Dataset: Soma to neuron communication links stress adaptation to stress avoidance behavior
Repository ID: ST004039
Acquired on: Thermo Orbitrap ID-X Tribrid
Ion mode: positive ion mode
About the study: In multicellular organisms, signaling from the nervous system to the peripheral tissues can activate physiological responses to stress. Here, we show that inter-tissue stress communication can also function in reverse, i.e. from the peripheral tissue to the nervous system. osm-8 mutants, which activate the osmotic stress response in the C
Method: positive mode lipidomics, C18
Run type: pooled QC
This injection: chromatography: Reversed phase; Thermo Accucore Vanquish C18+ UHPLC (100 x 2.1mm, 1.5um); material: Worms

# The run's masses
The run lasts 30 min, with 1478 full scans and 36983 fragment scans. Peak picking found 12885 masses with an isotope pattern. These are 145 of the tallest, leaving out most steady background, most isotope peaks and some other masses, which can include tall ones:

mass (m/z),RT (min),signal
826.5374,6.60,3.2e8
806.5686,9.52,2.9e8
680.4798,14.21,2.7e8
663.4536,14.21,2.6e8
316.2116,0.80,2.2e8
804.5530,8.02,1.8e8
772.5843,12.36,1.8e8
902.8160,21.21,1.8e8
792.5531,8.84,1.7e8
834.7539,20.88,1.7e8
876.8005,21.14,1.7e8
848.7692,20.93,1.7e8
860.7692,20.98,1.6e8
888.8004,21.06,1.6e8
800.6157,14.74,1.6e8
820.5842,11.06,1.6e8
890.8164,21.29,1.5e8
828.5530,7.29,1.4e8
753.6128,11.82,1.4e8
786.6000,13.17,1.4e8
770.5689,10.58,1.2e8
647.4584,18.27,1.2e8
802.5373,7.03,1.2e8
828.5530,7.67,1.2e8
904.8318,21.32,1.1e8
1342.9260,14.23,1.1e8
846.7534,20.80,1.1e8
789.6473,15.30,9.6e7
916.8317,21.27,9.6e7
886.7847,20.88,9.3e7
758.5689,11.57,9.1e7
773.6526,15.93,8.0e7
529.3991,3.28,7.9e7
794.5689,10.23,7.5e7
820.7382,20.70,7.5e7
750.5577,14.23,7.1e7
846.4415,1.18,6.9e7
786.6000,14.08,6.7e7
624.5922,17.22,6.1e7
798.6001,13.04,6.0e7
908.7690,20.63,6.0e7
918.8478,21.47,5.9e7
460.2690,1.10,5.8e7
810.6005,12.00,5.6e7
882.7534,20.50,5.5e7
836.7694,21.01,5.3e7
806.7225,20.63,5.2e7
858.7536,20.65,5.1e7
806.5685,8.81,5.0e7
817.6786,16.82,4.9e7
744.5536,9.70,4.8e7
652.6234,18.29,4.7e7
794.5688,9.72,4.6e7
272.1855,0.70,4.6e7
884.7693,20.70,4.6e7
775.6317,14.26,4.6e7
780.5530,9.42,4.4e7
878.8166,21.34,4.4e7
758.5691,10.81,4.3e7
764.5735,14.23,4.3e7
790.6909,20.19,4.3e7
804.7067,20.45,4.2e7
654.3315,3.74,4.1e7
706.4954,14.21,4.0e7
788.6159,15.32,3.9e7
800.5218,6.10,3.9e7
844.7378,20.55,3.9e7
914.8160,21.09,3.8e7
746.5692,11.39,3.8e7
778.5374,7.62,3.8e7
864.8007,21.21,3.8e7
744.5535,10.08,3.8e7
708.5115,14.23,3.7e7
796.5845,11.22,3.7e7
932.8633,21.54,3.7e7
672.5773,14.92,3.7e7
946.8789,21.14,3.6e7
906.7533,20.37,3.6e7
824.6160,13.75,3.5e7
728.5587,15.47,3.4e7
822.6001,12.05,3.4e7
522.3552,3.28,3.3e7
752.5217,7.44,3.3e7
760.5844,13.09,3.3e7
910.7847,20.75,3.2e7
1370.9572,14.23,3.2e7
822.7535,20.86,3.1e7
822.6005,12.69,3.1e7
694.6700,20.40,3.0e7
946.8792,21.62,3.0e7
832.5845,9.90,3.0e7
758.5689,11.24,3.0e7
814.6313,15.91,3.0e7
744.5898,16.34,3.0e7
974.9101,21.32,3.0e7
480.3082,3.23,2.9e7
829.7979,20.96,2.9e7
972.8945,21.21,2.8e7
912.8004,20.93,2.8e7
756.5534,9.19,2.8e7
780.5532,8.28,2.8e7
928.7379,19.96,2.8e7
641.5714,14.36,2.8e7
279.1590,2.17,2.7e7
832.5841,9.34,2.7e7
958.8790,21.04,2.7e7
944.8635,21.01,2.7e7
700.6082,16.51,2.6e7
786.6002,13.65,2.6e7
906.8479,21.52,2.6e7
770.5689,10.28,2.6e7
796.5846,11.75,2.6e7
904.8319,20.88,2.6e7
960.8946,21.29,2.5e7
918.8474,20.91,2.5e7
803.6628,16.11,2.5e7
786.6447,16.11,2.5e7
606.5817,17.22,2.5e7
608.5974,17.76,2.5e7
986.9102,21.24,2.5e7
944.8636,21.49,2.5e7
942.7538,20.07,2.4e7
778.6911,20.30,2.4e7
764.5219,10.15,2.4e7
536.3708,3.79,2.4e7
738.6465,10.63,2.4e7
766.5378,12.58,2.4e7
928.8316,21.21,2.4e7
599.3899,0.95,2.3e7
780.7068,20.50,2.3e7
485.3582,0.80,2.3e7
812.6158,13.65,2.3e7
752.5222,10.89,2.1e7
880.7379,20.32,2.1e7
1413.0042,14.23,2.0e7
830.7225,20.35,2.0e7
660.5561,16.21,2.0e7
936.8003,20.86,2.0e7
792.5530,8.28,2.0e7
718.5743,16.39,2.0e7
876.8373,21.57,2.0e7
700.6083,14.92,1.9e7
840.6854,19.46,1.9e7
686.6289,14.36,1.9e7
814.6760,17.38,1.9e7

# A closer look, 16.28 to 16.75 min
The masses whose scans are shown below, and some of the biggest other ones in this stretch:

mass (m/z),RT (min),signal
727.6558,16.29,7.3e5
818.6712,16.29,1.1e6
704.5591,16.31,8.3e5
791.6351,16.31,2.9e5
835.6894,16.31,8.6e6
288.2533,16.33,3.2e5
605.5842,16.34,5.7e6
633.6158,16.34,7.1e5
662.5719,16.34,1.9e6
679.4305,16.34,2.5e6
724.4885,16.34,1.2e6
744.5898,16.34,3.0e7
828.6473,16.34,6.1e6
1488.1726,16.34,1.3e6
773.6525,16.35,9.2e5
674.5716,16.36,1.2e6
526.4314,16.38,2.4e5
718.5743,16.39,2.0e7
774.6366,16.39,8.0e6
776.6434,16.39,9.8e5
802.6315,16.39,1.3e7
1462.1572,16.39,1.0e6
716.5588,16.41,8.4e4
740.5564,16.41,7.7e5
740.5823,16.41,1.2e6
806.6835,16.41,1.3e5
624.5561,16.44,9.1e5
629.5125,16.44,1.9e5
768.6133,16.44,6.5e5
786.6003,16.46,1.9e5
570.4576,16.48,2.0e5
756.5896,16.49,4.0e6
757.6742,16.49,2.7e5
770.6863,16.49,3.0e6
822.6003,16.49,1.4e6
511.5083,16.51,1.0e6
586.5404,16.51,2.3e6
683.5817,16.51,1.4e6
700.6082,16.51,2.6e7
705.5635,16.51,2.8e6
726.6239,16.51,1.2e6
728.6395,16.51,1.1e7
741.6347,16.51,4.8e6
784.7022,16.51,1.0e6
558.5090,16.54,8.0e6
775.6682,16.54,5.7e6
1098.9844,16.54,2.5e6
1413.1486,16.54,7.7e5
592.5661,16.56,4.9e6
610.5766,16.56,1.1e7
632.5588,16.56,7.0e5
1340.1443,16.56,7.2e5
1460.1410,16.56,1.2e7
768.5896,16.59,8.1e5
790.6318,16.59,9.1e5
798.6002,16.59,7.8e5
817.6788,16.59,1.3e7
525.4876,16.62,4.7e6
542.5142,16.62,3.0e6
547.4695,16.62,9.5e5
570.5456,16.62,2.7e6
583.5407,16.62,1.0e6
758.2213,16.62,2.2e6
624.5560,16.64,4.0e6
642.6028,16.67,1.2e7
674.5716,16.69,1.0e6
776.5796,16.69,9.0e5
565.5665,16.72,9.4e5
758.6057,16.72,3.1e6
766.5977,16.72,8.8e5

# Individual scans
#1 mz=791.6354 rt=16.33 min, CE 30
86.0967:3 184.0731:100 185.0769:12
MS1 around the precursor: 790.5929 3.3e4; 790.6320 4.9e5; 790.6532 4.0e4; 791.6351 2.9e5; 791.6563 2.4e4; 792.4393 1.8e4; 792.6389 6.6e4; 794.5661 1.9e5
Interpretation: Best ion formula, uncertain: C44H89NO8P+. Likely class: Glycerophospholipids. What was isolated is the M+1 isotope of that ion.

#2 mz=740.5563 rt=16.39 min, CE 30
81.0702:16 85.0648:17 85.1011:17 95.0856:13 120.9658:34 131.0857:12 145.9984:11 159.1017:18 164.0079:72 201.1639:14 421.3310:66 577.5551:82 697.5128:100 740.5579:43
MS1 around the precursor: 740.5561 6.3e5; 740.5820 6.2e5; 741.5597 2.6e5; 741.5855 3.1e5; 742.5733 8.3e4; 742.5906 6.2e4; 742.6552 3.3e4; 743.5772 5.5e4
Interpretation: Probably PE O-35:1, C40H80NO7P, as [M+Na]+.
Fragment ions: 81.0702 C6H9+; 85.0648 C5H9O+; 85.1011 C6H13+; 95.0856 C7H11+; 131.0857 C10H11+; 145.9984 C2H6NNaO3P+; 159.1017 C8H15O3+; 164.0079 C2H8NNaO4P+; 201.1639 C15H21+; 421.3310 C26H45O4+; 577.5551 C38H73O3+; 697.5128 C38H75NaO7P+ (C2H5N lost); 740.5579 C40H80NNaO7P+ precursor

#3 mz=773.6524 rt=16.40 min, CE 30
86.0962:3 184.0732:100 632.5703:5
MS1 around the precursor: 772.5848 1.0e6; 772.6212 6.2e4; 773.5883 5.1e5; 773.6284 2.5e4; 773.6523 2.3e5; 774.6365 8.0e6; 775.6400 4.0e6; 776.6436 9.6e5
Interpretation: Lipid SM 39:1;O2 (C44H89N2O6P, [M+H]+); chains and positions are not fixed.
Fragment ions: 184.0732 C5H15NO4P+

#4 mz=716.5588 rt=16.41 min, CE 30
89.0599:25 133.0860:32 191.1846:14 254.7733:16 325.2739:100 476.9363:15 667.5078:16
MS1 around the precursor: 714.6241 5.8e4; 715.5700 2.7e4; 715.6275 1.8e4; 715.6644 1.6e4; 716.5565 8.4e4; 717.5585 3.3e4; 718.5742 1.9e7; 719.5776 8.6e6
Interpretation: Composition C40H79NO7P+; not identified further.
Fragment ions: 325.2739 C20H37O3+

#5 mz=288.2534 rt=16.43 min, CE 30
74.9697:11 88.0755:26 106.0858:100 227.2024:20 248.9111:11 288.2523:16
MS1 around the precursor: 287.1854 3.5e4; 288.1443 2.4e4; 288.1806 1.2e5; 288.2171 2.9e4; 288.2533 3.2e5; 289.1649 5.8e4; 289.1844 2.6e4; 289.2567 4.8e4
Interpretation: [M+H]+ of C16H33NO3: Lauryl diethanolamide, CCCCCCCCCCCC(=O)N(CCO)CCO, or an isomer much like it.
Possible structures for C16H33NO3 [M+H]+ (probability): Lauryl diethanolamide, CCCCCCCCCCCC(=O)N(CCO)CCO: 0.16; other: 0.84
Fragment ions: 88.0755 C4H10NO+; 106.0858 C4H12NO2+; 288.2523 C16H34NO3+ precursor

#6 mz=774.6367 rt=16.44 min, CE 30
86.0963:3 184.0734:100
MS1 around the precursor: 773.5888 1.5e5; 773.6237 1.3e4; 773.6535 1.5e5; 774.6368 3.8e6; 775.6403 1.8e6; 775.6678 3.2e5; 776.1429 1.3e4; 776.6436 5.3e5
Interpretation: ether phosphatidylcholine; PC O-36:1; C44H88NO7P; [M+H]+.
Fragment ions: 184.0734 C5H15NO4P+

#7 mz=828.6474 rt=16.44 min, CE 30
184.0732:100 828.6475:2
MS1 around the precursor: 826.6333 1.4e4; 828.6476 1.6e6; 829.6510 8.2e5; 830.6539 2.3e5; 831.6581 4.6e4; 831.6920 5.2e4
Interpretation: Best ion formula, uncertain: C47H91NO8P+.
Fragment ions: 184.0732 C5H15NO4P+; 828.6475 C47H91NO8P+ precursor

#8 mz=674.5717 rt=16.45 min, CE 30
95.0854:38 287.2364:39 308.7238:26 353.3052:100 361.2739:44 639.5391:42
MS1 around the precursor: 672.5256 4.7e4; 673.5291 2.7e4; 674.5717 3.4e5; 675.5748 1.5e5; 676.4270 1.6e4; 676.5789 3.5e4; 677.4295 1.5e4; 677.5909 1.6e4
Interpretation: Ion C42H76NO5+, likely [M+NH4]+ of C42H72O5; structure open.
Fragment ions: 95.0854 C7H11+; 287.2364 C20H31O+; 353.3052 C22H41O3+; 361.2739 C23H37O3+

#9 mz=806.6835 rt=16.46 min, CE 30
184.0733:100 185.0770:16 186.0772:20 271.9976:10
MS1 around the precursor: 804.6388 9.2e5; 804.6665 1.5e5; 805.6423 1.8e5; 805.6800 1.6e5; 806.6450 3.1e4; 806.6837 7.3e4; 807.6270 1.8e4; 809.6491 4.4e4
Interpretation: Best ion formula, uncertain: C45H94N2O7P+. What was isolated is the M+1 isotope of that ion.

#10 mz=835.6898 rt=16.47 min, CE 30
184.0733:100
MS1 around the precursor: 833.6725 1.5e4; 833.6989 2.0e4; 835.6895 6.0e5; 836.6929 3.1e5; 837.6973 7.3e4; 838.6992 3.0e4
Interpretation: Composition C46H96N2O8P+; not identified further. Likely class: Glycerophospholipids.
Fragment ions: 184.0733 C5H15NO4P+

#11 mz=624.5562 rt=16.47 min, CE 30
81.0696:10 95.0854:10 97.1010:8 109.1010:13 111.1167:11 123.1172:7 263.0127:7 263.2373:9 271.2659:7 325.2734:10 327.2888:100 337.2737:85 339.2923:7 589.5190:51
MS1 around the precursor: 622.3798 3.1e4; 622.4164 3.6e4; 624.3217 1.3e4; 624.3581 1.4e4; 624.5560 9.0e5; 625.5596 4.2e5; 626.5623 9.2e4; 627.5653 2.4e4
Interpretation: Fragments are those of a diacylglycerol. Mass fits DG 17:0_18:2, C38H70O5, as [M+NH4]+.
Fragment ions: 81.0696 C6H9+; 95.0854 C7H11+; 97.1010 C7H13+; 109.1010 C8H13+; 111.1167 C8H15+; 123.1172 C9H15+; 263.2373 C18H31O+; 325.2734 C20H37O3+; 327.2888 C20H39O3+; 337.2737 C21H37O3+; 589.5190 C38H69O4+ (H2O + NH3 lost)

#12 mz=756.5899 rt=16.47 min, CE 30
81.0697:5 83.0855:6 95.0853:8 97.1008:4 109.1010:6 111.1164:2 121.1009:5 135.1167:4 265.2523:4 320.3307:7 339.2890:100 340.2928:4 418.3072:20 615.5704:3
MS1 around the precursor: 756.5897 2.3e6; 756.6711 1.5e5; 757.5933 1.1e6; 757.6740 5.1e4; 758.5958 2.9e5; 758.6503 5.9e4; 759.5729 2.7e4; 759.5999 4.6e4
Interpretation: Lipid PE O-38:3 (C43H82NO7P, [M+H]+); chains and positions are not fixed.
Fragment ions: 81.0697 C6H9+; 83.0855 C6H11+; 95.0853 C7H11+; 97.1008 C7H13+; 109.1010 C8H13+; 121.1009 C9H13+; 135.1167 C10H15+; 320.3307 C22H42N+; 339.2890 C21H39O3+; 418.3072 C22H45NO4P+

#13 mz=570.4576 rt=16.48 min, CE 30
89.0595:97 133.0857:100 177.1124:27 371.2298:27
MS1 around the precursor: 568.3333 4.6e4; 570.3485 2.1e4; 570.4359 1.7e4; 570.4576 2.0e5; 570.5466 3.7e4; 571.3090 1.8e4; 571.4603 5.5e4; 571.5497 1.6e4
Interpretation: Ion C29H64NO9+, likely [M+NH4]+ of C29H60O9; structure open.
Possible structures for C29H60O9 [M+NH4]+ (probability): CCCCCCCCCCCC(C)OCCOCCOCCOCCOCCOCCOCCOCCO: 0.26; CCCCCCCCCCCCCOCCOCCOCCOCCOCCOCCOCCOCCO: 0.14; CCCCCCCCCCC(CC)OCCOCCOCCOCCOCCOCCOCCOCCO (in silico): 0.04; CCCCCCC(CCCCCC)OCCOCCOCCOCCOCCOCCOCCOCCO (in silico): 0.03; other: 0.53
Fragment ions: 89.0595 C4H9O2+; 133.0857 C6H13O3+; 177.1124 C8H17O4+

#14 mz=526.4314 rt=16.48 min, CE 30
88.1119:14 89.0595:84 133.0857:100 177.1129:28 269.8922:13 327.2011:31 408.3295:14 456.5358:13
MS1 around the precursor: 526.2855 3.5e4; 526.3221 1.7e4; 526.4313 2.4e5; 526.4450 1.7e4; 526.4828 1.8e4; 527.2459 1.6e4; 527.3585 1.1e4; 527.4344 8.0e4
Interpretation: Ion C27H60NO8+, likely [M+NH4]+ of C27H56O8; structure open. Likely class: Organooxygen compounds.
Possible structures for C27H56O8 [M+NH4]+ (probability): CCCCCCCCCCCCCOCCOCCOCCOCCOCCOCCOCCO: 0.19; CCCCCCCCCCCC(C)OCCOCCOCCOCCOCCOCCOCCO (in silico): 0.10; other: 0.71
Fragment ions: 327.2011 C14H31O8+

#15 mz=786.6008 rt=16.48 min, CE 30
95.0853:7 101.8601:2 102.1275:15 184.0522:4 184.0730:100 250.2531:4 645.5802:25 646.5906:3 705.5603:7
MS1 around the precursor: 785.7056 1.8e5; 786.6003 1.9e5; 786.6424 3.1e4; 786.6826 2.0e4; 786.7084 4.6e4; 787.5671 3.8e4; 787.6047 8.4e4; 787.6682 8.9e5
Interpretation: Composition C44H85NO8P+; not identified further.
Fragment ions: 95.0853 C7H11+; 102.1275 C6H16N+; 184.0730 C5H15NO4P+; 645.5802 C42H77O4+

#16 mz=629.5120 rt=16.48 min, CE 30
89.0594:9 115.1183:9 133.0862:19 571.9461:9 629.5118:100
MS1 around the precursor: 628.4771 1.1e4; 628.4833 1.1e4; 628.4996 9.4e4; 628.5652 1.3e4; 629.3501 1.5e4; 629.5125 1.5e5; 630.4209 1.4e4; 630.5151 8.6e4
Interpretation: Comes out with scan 11, and together they fit one molecule, C38H70O5, as [M+NH4]+ there and [M+Na]+ here. So this ion is probably C38H70NaO5+.

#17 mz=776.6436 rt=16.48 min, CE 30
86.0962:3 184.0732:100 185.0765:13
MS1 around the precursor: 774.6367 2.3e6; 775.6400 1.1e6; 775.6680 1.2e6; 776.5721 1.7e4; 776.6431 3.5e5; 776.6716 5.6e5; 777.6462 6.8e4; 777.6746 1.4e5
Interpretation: Lipid PC O-36:1 (C44H88NO7P, [M+H]+); chains and positions are not fixed. What was isolated is the M+2 isotope of that ion. The spectrum may be mixed.

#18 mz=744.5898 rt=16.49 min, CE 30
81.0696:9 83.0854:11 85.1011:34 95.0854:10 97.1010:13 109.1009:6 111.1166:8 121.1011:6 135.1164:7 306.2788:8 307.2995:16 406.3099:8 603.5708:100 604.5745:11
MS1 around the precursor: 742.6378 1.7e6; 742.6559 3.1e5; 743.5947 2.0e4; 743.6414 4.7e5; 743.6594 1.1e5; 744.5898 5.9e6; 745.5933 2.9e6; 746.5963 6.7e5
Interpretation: Composition C42H83NO7P+; not identified further.
Fragment ions: 81.0696 C6H9+; 83.0854 C6H11+; 85.1011 C6H13+; 95.0854 C7H11+; 97.1010 C7H13+; 109.1009 C8H13+; 111.1166 C8H15+; 121.1011 C9H13+; 135.1164 C10H15+; 306.2788 C20H36NO+; 307.2995 C21H39O+; 406.3099 C28H40NO+; 603.5708 C40H75O3+

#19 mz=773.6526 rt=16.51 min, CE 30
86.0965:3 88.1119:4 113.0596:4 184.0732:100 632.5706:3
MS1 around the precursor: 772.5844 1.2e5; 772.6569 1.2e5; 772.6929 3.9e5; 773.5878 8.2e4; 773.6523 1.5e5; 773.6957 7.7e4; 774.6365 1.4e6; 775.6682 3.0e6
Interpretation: Lipid SM 39:1;O2 (C44H89N2O6P, [M+H]+); chains and positions are not fixed.
Fragment ions: 113.0596 C6H9O2+; 184.0732 C5H15NO4P+

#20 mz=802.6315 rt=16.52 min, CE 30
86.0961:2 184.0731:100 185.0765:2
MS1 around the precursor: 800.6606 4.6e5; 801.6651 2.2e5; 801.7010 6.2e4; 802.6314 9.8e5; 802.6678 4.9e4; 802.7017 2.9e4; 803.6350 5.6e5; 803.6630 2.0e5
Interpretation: Lipid PC 37:1 (C45H88NO8P, [M+H]+); chains and positions are not fixed.
Fragment ions: 184.0731 C5H15NO4P+

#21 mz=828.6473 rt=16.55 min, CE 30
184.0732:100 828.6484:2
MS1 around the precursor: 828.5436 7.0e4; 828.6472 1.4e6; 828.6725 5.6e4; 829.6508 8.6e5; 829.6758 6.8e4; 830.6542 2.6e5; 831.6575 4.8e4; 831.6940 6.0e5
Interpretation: Best ion formula, uncertain: C47H91NO8P+.
Fragment ions: 184.0732 C5H15NO4P+; 828.6484 C47H91NO8P+ precursor

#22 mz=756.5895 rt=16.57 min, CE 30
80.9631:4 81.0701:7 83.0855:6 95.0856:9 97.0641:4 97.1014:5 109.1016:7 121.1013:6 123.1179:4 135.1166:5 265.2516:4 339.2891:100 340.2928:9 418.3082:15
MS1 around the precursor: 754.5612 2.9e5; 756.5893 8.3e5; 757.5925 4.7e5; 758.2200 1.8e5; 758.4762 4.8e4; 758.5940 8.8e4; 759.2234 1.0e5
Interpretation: Lipid PE O-38:3 (C43H82NO7P, [M+H]+); chains and positions are not fixed.
Fragment ions: 81.0701 C6H9+; 83.0855 C6H11+; 95.0856 C7H11+; 97.1014 C7H13+; 109.1016 C8H13+; 121.1013 C9H13+; 135.1166 C10H15+; 339.2891 C21H39O3+; 418.3082 C22H45NO4P+

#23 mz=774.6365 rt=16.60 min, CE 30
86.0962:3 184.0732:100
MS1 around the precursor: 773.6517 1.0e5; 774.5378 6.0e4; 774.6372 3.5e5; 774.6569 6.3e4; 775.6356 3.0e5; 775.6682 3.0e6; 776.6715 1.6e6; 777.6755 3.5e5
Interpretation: [M+H]+ of PC O-36:1, C44H88NO7P (rule-based lipid annotation).
Fragment ions: 184.0732 C5H15NO4P+

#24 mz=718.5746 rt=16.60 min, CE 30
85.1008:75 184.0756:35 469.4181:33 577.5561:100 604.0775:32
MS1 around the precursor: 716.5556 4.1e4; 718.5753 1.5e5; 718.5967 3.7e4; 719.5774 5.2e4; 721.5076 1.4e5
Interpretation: This mass peaks at the same time as that of scan 2, and the two masses fit one molecule, C40H80NO7P, as [M+Na]+ there and [M+H]+ here. So this ion is probably C40H81NO7P+.

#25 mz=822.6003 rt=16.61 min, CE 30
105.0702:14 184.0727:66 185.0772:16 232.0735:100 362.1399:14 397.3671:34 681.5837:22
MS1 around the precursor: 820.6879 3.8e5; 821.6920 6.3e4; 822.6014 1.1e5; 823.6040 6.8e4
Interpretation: Composition C47H85NO8P+; not identified further. Likely class: Glycerophospholipids.
Fragment ions: 105.0702 C8H9+; 184.0727 C5H15NO4P+; 232.0735 C9H15NO4P+; 397.3671 C25H49O3+

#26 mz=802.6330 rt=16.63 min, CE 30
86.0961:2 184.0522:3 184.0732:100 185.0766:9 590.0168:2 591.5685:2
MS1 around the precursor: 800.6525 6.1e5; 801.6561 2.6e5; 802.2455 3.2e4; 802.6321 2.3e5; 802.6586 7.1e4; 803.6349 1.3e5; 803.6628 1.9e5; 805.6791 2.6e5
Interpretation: PC 37:1, C45H88NO8P, [M+H]+; phosphatidylcholine by its class-specific fragments.
Fragment ions: 184.0732 C5H15NO4P+

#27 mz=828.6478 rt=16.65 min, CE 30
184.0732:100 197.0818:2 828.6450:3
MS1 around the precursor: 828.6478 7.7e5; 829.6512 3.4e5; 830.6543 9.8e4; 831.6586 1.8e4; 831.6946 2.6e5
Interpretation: Composition C47H91NO8P+; not identified further.
Fragment ions: 184.0732 C5H15NO4P+; 828.6450 C47H91NO8P+ precursor

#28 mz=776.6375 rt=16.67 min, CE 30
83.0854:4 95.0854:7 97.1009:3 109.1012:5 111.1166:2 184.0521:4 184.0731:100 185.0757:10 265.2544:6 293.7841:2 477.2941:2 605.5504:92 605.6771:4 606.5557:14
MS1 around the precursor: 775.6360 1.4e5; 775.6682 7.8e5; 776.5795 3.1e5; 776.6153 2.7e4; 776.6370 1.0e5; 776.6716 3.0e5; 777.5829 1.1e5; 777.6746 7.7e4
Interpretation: Probably SM 38:1;O3, C43H88N2O7P, as [M]+. What was isolated is the M+1 isotope of that ion. The spectrum may be mixed.

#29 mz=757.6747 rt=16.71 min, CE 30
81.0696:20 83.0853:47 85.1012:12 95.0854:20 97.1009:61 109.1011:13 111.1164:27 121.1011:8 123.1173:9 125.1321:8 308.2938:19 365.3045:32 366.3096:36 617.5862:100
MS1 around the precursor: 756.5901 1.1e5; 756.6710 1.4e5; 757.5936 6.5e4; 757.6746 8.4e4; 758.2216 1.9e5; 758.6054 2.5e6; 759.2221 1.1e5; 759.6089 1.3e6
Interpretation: Likely siloxane background ion. A better scan would help confirm this. The spectrum may be mixed.

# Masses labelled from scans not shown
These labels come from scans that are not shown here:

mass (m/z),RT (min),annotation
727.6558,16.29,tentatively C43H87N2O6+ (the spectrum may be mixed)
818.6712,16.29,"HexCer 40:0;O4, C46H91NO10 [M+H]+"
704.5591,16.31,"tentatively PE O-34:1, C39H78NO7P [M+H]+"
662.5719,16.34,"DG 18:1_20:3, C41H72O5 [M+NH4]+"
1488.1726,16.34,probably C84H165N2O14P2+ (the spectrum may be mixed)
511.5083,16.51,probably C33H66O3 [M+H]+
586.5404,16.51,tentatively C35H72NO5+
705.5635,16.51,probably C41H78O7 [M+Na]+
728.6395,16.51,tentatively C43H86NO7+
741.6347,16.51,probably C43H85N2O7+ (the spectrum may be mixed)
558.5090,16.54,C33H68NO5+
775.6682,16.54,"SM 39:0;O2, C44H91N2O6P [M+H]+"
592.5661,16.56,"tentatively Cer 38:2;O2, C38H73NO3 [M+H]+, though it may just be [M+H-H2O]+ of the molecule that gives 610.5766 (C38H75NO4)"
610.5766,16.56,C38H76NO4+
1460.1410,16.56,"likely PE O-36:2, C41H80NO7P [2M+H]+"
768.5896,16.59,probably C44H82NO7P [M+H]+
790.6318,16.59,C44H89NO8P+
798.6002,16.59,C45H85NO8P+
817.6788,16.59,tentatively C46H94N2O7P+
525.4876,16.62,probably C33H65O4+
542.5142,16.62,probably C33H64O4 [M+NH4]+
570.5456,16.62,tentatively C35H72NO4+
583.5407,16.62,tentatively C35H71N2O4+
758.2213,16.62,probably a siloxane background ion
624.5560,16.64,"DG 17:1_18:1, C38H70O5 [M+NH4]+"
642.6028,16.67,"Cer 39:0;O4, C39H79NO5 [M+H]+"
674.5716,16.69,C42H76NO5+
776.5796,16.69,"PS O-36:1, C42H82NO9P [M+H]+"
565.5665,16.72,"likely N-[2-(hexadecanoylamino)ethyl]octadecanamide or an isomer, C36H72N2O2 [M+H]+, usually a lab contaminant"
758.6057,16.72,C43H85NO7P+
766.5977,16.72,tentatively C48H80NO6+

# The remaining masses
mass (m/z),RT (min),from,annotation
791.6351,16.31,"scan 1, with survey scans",probably an isotope peak of 790.6318
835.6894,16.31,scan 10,C46H96N2O8P+
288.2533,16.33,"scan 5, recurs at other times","Lauryl diethanolamide or an isomer, C16H33NO3 [M+H]+, usually a lab contaminant (perhaps background, or a peak's tail)"
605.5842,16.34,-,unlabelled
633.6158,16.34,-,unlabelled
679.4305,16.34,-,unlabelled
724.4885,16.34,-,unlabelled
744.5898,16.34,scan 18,C42H83NO7P+
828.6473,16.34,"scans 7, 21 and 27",tentatively C47H91NO8P+
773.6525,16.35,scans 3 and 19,"SM 39:1;O2, C44H89N2O6P [M+H]+"
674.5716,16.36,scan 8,probably C42H72O5 [M+NH4]+
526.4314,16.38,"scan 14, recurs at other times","probably C27H56O8 [M+NH4]+ (perhaps background, or a peak's tail)"
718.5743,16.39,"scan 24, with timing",probably [M+H]+ of the molecule that gives 740.5564 (likely PE O-35:1)
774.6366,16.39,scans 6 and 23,"PC O-36:1, C44H88NO7P [M+H]+"
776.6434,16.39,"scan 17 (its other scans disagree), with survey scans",probably an isotope peak of 774.6366
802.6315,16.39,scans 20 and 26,"PC 37:1, C45H88NO8P [M+H]+"
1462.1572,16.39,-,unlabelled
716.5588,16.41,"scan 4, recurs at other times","C40H79NO7P+ (perhaps background, or a peak's tail)"
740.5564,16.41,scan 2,"likely PE O-35:1, C40H80NO7P [M+Na]+"
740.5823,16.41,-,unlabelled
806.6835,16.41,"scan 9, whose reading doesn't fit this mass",unlabelled
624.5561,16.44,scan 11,"DG 17:0_18:2, C38H70O5 [M+NH4]+"
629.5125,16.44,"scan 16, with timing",probably [M+Na]+ of the molecule that gives 624.5561 (DG 17:0_18:2)
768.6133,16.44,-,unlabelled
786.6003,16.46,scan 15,C44H85NO8P+
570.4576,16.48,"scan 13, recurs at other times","probably C29H60O9 [M+NH4]+ (perhaps background, or a peak's tail)"
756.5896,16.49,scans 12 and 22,"PE O-38:3, C43H82NO7P [M+H]+"
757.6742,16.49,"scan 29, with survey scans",probably an isotope peak of 756.6707
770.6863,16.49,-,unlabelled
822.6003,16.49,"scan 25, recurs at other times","C47H85NO8P+ (perhaps background, or a peak's tail)"
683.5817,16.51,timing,probably [M+H]+ of the molecule that gives 705.5635 (C41H78O7)
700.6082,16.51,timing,probably [M+NH4]+ of the molecule that gives 705.5635 (C41H78O7)
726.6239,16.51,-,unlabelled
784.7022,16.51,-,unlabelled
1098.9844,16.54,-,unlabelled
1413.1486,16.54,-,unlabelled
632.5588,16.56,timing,probably [M+Na]+ of the molecule that gives 610.5766 (C38H75NO4)
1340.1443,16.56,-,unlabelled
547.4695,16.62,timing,probably [M+Na]+ of the molecule that gives 542.5142 (C33H64O4)

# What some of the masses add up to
- At 16.41 min, 2 masses probably come from one molecule, likely PE O-35:1 (C40H80NO7P): 740.5564 [M+Na]+ and 718.5743 [M+H]+.
- At 16.44 min, 2 masses probably come from one molecule, DG 17:0_18:2 (C38H70O5): 624.5561 [M+NH4]+ and 629.5125 [M+Na]+.
- At 16.51 min, 3 masses probably come from one molecule, C41H78O7: 705.5635 [M+Na]+, 683.5817 [M+H]+ and 700.6082 [M+NH4]+.
- At 16.56 min, 2 masses probably come from one molecule, C38H75NO4: 610.5766 [M+H]+ and 632.5588 [M+Na]+.
- At 16.62 min, 2 masses probably come from one molecule, C33H64O4: 542.5142 [M+NH4]+ and 547.4695 [M+Na]+.